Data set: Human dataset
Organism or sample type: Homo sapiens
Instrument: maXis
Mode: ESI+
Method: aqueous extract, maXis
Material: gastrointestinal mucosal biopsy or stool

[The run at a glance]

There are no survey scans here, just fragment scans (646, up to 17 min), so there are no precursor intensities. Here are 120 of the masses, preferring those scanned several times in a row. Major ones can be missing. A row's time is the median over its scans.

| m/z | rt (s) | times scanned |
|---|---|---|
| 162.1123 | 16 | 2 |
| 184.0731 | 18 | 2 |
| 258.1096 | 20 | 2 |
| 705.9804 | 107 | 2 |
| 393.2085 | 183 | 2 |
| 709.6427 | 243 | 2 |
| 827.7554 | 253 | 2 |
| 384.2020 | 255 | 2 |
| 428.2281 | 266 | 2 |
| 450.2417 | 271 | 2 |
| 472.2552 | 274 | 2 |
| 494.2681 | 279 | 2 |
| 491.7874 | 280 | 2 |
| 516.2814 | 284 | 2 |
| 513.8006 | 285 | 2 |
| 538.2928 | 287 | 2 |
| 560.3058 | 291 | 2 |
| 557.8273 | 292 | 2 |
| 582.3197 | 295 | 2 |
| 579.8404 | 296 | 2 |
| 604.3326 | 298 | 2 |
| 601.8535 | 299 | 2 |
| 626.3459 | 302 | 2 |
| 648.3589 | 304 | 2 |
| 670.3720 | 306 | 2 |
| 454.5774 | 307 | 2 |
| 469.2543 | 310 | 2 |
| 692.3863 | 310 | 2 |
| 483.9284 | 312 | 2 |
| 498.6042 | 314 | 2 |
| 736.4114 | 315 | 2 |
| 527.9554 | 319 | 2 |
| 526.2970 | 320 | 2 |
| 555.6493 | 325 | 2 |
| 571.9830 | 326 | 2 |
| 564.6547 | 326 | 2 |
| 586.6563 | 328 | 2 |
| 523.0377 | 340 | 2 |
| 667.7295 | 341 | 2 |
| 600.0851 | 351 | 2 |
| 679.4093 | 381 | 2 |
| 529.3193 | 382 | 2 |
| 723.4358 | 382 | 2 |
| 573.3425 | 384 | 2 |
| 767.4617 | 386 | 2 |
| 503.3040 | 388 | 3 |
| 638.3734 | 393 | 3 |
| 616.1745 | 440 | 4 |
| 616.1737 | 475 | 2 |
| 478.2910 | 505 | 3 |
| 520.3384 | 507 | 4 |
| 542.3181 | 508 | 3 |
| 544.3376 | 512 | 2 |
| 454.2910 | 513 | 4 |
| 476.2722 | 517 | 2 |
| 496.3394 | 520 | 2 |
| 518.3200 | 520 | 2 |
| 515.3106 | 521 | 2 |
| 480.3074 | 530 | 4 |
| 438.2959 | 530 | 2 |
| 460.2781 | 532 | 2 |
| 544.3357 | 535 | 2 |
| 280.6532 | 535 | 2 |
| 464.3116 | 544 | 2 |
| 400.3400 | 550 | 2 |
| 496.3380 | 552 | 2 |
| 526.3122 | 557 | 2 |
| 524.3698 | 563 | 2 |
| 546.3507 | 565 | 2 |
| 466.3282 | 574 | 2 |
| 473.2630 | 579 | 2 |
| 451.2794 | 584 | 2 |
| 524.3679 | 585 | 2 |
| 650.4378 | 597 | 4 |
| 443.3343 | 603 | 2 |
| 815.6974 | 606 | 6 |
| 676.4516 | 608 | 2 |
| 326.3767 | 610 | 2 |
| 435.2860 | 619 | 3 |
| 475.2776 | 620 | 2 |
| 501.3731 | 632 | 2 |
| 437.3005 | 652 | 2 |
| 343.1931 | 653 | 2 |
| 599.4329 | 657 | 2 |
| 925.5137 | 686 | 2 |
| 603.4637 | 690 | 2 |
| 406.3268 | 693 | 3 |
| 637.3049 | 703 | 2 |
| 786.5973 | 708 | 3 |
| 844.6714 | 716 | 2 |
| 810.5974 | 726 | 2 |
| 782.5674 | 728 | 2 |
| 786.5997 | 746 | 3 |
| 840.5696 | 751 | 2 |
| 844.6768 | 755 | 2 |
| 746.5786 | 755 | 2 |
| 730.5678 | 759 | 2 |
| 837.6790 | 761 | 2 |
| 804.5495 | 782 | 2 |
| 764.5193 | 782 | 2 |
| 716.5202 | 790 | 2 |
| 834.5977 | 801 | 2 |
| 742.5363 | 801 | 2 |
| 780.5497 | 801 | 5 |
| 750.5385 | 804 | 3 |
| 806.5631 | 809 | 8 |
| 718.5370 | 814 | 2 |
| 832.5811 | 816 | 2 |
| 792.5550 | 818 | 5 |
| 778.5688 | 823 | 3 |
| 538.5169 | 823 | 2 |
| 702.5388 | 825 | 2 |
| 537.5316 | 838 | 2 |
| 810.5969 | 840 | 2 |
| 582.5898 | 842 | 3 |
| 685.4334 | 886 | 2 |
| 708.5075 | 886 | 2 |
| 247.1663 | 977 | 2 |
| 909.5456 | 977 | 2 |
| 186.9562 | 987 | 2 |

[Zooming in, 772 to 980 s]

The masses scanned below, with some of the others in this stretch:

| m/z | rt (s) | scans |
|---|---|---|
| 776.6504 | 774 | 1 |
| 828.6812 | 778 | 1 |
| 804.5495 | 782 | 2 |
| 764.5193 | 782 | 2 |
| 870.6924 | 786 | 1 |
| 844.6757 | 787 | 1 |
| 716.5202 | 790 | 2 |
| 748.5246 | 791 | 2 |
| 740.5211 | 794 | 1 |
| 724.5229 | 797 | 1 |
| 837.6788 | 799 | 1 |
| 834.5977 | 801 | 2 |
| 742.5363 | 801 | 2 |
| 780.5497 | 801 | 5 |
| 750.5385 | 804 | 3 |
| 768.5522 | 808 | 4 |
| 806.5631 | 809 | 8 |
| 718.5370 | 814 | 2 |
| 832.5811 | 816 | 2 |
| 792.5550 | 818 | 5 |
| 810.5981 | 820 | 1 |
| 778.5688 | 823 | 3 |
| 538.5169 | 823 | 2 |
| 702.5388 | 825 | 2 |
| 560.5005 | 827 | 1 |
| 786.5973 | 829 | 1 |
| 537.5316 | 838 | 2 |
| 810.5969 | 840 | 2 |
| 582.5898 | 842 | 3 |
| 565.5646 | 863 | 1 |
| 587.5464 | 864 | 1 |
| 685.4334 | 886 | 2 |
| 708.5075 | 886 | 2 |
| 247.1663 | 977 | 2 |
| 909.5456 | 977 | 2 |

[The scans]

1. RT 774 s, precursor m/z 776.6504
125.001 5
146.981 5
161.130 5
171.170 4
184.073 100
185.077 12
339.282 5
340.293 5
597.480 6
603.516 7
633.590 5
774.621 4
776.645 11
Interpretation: Ion C44H91NO7P+, likely [M+H]+ of C44H90NO7P; structure open. Likely class: Glycerophospholipids.
Assigned peaks: 184.073 = C5H15NO4P+; 597.480 = C32H70O7P+; 633.590 = C38H82O4P+; 776.645 = C44H91NO7P+ precursor

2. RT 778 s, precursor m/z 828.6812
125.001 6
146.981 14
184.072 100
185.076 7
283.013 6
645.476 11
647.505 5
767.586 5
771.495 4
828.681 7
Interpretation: Ion C48H95NO7P+, likely [M+H]+ of C48H94NO7P; structure open. Likely class: Glycerophospholipids.
Assigned peaks: 184.072 = C5H15NO4P+; 647.505 = C36H72O7P+; 828.681 = C48H95NO7P+ precursor

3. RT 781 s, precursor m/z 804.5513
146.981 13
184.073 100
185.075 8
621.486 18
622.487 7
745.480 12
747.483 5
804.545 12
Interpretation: Lipid PC 38:7 (C46H78NO8P, [M+H]+); chains and positions are not fixed.
Assigned peaks: 184.073 = C5H15NO4P+; 745.480 = C43H70O8P+ (C3H9N lost); 804.545 = C46H79NO8P+ precursor

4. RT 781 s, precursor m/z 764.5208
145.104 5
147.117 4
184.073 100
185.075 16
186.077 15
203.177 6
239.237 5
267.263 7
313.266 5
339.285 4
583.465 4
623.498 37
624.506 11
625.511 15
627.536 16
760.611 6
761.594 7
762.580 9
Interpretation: The ion is C43H75NO8P+. Likely class: Glycerophospholipids.
Assigned peaks: 147.117 = C11H15+; 184.073 = C5H15NO4P+; 203.177 = C15H23+; 239.237 = C16H31O+; 624.506 = C37H71NO4P+; 627.536 = C41H71O4+

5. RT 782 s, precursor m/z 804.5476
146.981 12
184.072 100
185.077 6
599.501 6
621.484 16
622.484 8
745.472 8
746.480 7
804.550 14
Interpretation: Lipid PC 38:7 (C46H78NO8P, [M+H]+); chains and positions are not fixed.
Assigned peaks: 184.072 = C5H15NO4P+; 599.501 = C39H67O4+; 745.472 = C43H70O8P+ (C3H9N lost); 804.550 = C46H79NO8P+ precursor

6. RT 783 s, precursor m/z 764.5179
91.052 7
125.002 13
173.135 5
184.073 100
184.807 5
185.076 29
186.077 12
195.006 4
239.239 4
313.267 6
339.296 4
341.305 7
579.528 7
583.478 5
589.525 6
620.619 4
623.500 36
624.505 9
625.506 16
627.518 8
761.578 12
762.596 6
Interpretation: The ion is C43H75NO8P+. Likely class: Glycerophospholipids.
Assigned peaks: 184.073 = C5H15NO4P+; 341.305 = C21H41O3+

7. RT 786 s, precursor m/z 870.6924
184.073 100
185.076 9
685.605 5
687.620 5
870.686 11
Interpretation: Fragments are those of a phosphatidylcholine. Mass fits PC 42:2, C50H96NO8P, as [M+H]+.
Assigned peaks: 184.073 = C5H15NO4P+; 685.605 = C45H81O4+; 870.686 = C50H97NO8P+ precursor

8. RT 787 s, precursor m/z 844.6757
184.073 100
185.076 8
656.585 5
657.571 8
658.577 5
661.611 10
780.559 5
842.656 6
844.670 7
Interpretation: PC 40:1, C48H94NO8P, [M+H]+; phosphatidylcholine by its class-specific fragments.
Assigned peaks: 184.073 = C5H15NO4P+; 661.611 = C43H81O4+; 844.670 = C48H95NO8P+ precursor

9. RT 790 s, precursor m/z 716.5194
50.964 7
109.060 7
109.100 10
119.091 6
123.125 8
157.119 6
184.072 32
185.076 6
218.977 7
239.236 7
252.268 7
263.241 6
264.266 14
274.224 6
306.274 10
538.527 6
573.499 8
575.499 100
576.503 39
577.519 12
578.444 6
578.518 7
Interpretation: The ion is C39H75NO8P+. Likely class: Glycerophospholipids.
Assigned peaks: 109.100 = C8H13+; 184.072 = C5H15NO4P+; 239.236 = C16H31O+; 252.268 = C17H34N+; 264.266 = C18H34N+; 573.499 = C34H70O4P+; 575.499 = C37H67O4+; 577.519 = C37H69O4+

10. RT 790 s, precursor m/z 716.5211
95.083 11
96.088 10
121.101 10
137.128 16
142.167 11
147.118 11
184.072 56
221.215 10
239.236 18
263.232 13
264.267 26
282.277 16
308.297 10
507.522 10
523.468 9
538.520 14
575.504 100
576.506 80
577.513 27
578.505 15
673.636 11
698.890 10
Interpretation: The ion is C39H75NO8P+. Likely class: Glycerophospholipids.
Assigned peaks: 121.101 = C9H13+; 184.072 = C5H15NO4P+; 239.236 = C16H31O+; 264.267 = C18H34N+; 282.277 = C18H36NO+; 523.468 = C33H63O4+; 538.520 = C34H68NO3+; 575.504 = C37H67O4+; 576.506 = C33H71NO4P+

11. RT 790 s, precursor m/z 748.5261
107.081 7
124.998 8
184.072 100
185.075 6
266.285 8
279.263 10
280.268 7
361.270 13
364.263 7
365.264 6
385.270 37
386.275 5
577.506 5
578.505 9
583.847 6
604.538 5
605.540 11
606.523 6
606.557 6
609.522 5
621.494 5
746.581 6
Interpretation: Tentative composition C43H75NO7P+. Likely class: Glycerophospholipids.
Assigned peaks: 184.072 = C5H15NO4P+; 266.285 = C18H36N+; 361.270 = C23H37O3+; 606.557 = C42H72NO+; 609.522 = C41H69O3+

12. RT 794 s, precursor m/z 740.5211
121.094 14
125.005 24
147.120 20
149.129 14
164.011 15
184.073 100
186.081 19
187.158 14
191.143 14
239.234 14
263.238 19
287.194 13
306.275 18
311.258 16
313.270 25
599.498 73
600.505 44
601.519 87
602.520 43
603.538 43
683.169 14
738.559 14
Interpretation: The ion is C41H75NO8P+. Likely class: Glycerophospholipids.
Assigned peaks: 184.073 = C5H15NO4P+; 191.143 = C13H19O+; 263.238 = C18H31O+; 311.258 = C19H35O3+; 599.498 = C39H67O4+; 600.505 = C35H71NO4P+; 601.519 = C39H69O4+; 603.538 = C39H71O4+

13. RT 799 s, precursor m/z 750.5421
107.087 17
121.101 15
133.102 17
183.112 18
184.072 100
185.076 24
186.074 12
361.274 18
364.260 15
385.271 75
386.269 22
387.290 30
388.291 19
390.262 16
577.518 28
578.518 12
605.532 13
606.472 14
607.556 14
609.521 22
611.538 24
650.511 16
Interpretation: Tentative composition C43H77NO7P+. Likely class: Glycerophospholipids.
Assigned peaks: 121.101 = C9H13+; 184.072 = C5H15NO4P+; 361.274 = C23H37O3+; 386.269 = C24H36NO3+; 387.290 = C25H39O3+; 390.262 = C23H36NO4+; 577.518 = C37H69O4+; 611.538 = C41H71O3+

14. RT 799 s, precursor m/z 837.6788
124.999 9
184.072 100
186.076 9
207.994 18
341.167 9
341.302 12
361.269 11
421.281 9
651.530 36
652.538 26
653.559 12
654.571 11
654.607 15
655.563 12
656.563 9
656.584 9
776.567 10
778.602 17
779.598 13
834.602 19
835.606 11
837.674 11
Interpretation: A weak lead: SM 44:4;O2, C49H93N2O6P, [M+H]+.
Assigned peaks: 184.072 = C5H15NO4P+; 341.302 = C21H41O3+; 652.538 = C39H75NO4P+; 779.598 = C45H84N2O6P+ (C4H10 lost); 837.674 = C49H94N2O6P+ precursor

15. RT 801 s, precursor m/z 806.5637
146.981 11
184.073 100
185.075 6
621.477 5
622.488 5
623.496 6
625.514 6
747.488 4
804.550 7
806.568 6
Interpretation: Ion C46H81NO8P+, likely [M+H]+ of C46H80NO8P; structure open. Likely class: Glycerophospholipids.
Assigned peaks: 184.073 = C5H15NO4P+; 747.488 = C43H72O8P+ (C3H9N lost); 806.568 = C46H81NO8P+ precursor

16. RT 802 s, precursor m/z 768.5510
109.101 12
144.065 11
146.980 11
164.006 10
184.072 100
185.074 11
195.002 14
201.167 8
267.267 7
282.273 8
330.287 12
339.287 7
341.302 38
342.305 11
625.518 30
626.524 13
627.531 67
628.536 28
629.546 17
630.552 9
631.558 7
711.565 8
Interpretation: The ion is C43H79NO8P+. Likely class: Glycerophospholipids.
Assigned peaks: 109.101 = C8H13+; 144.065 = C6H10NO3+; 184.072 = C5H15NO4P+; 267.267 = C18H35O+; 339.287 = C21H39O3+; 341.302 = C21H41O3+; 627.531 = C41H71O4+; 629.546 = C41H73O4+

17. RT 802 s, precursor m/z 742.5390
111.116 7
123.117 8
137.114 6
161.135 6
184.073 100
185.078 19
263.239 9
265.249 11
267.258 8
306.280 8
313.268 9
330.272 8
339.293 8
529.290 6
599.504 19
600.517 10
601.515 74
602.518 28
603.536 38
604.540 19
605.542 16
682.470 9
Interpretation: The ion is C41H77NO8P+. Likely class: Glycerophospholipids.
Assigned peaks: 111.116 = C8H15+; 123.117 = C9H15+; 184.073 = C5H15NO4P+; 306.280 = C20H36NO+; 529.290 = C27H46O8P+; 599.504 = C39H67O4+; 601.515 = C39H69O4+; 603.536 = C39H71O4+

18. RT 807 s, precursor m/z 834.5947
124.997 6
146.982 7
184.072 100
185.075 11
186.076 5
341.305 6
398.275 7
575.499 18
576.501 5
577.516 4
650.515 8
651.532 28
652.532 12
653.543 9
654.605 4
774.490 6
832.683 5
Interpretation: Likely the lipid PC 40:6 (C48H84NO8P, [M+H]+).
Assigned peaks: 184.072 = C5H15NO4P+; 341.305 = C21H41O3+; 575.499 = C37H67O4+; 577.516 = C37H69O4+

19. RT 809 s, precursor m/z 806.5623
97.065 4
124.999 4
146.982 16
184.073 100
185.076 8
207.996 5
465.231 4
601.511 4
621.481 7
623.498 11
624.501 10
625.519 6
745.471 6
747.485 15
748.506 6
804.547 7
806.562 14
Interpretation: Ion C46H81NO8P+, likely [M+H]+ of C46H80NO8P; structure open. Likely class: Glycerophospholipids.
Assigned peaks: 97.065 = C6H9O+; 124.999 = C2H6O4P+; 184.073 = C5H15NO4P+; 806.562 = C46H81NO8P+ precursor

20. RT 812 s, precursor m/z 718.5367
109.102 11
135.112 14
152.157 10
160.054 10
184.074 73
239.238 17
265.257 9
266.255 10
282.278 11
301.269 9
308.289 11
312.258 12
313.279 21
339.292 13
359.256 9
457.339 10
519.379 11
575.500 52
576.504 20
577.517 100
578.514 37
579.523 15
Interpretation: The ion is C39H77NO8P+. Likely class: Glycerophospholipids.
Assigned peaks: 109.102 = C8H13+; 239.238 = C16H31O+; 282.278 = C18H36NO+; 359.256 = C23H35O3+; 519.379 = C28H56O6P+; 575.500 = C37H67O4+; 577.517 = C37H69O4+; 578.514 = C36H68NO4+

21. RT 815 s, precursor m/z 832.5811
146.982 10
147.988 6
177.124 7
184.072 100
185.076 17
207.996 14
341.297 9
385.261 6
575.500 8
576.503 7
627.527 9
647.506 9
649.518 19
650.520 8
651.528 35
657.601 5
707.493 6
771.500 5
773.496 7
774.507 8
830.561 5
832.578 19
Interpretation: The ion is C46H84NNaO8P+. Likely class: Glycerophospholipids. This ion alone may not settle the call.
Assigned peaks: 146.982 = C2H5NaO4P+; 177.124 = C10H18NaO+; 207.996 = C3H8NNaO6P+; 647.506 = C43H67O4+; 707.493 = C39H73NaO7P+; 774.507 = C42H74NNaO8P+ (C4H10 lost); 832.578 = C46H84NNaO8P+ precursor

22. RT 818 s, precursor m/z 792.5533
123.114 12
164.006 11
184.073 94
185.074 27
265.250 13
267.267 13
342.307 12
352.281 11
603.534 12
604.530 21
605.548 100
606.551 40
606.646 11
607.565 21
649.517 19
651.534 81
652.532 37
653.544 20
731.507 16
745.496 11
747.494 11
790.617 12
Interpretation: Tentative composition C45H79NO8P+. Likely class: Glycerophospholipids.
Assigned peaks: 184.073 = C5H15NO4P+; 265.250 = C18H33O+; 267.267 = C18H35O+; 352.281 = C21H38NO3+; 603.534 = C39H71O4+; 604.530 = C38H70NO4+; 605.548 = C39H73O4+; 607.565 = C39H75O4+; 651.534 = C43H71O4+; 747.494 = C43H72O8P+ (C2H7N lost)

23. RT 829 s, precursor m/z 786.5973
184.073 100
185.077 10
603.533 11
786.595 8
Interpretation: The ion is C44H85NO8P+. Likely class: Glycerophospholipids.
Assigned peaks: 184.073 = C5H15NO4P+; 603.533 = C39H71O4+; 786.595 = C44H85NO8P+ precursor

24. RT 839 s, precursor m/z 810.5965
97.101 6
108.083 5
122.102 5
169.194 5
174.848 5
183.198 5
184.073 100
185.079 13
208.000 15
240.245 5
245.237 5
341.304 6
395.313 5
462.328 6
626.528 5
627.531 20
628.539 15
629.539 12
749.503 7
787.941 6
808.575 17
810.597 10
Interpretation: Level 3: PC 38:4 | C46H84NO8P | [M+H]+.
Assigned peaks: 97.101 = C7H13+; 169.194 = C12H25+; 184.073 = C5H15NO4P+; 208.000 = C5H7NO6P+; 341.304 = C21H41O3+; 395.313 = C24H43O4+; 627.531 = C41H71O4+; 810.597 = C46H85NO8P+ precursor

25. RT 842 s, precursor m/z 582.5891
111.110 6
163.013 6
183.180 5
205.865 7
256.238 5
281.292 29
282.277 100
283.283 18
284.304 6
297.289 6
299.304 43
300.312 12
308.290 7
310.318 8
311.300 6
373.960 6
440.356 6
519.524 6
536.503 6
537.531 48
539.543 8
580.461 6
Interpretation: [M+NH4]+ of C36H72N2O2; probably N-[2-(hexadecanoylamino)ethyl]octadecanamide, CCCCCCCCCCCCCCCCCC(=O)NCCNC(=O)CCCCCCCCCCCCCCC or a near isomer.
Assigned peaks: 256.238 = C14H30N3O+; 281.292 = C18H37N2+; 282.277 = C18H36NO+; 284.304 = C17H38N3+; 297.289 = C18H37N2O+; 299.304 = C18H39N2O+; 519.524 = C34H67N2O+; 537.531 = C34H69N2O2+ (C2H7N lost)

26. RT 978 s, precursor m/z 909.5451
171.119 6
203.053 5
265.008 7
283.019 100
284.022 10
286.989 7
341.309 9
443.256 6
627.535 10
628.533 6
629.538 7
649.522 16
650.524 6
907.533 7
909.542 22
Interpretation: A weak lead: PI 38:4, C47H83O13P, [M+Na]+.
Assigned peaks: 203.053 = C6H12NaO6+; 909.542 = C47H83NaO13P+ precursor

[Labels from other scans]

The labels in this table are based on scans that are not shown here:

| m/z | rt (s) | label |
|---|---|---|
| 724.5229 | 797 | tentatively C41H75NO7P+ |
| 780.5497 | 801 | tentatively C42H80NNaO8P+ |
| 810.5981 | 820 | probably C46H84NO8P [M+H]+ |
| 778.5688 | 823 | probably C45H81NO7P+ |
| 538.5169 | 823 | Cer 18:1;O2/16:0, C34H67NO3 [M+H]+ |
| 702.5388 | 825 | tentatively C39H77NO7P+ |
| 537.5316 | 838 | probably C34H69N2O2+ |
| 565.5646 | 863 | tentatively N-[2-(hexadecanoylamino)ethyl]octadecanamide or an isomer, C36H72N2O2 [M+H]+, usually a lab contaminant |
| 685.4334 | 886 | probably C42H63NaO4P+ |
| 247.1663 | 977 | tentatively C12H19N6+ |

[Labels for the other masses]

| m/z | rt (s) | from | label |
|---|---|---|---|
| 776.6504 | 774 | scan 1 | probably C44H90NO7P [M+H]+ |
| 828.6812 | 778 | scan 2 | probably C48H94NO7P [M+H]+ |
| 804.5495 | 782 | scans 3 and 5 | PC 38:7, C46H78NO8P [M+H]+ |
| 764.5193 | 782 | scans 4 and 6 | C43H75NO8P+ |
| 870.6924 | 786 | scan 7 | PC 42:2, C50H96NO8P [M+H]+ |
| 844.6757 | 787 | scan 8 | PC 40:1, C48H94NO8P [M+H]+ |
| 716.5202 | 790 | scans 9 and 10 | C39H75NO8P+ |
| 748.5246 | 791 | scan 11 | tentatively C43H75NO7P+ |
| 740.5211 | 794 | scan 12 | C41H75NO8P+ |
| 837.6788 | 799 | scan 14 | tentatively SM 44:4;O2, C49H93N2O6P [M+H]+ |
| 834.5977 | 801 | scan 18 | likely PC 40:6, C48H84NO8P [M+H]+ |
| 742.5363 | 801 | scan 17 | C41H77NO8P+ |
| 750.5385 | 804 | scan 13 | tentatively C43H77NO7P+ |
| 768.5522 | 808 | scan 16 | C43H79NO8P+ |
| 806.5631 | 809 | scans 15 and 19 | probably C46H80NO8P [M+H]+ |
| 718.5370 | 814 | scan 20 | C39H77NO8P+ |
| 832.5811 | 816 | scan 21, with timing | probably [M+Na]+ of the molecule that gives 810.5981 (C46H84NO8P) |
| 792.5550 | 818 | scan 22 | tentatively C45H79NO8P+ |
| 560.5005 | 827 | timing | probably [M+Na]+ of the molecule that gives 538.5169 (Cer 18:1;O2/16:0) |
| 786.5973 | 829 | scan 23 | C44H85NO8P+ |
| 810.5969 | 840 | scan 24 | PC 38:4, C46H84NO8P [M+H]+ |
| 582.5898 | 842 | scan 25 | likely N-[2-(hexadecanoylamino)ethyl]octadecanamide or an isomer, C36H72N2O2 [M+NH4]+, usually a lab contaminant |
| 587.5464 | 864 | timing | probably [M+Na]+ of the molecule that gives 565.5646 (tentatively N-[2-(hexadecanoylamino)ethyl]octadecanamide or an isomer), usually a lab contaminant |
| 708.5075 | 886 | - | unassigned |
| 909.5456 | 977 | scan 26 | tentatively PI 38:4, C47H83O13P [M+Na]+ |

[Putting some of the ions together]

- At 820 s, 2 masses probably come from one molecule, C46H84NO8P: 810.5981 [M+H]+ and 832.5811 [M+Na]+.
- At 823 s, 2 masses probably come from one molecule, Cer 18:1;O2/16:0 (C34H67NO3): 538.5169 [M+H]+ and 560.5005 [M+Na]+.
- At 863 s, 2 masses probably come from one molecule, tentatively N-[2-(hexadecanoylamino)ethyl]octadecanamide or an isomer (C36H72N2O2), usually a lab contaminant: 565.5646 [M+H]+ and 587.5464 [M+Na]+.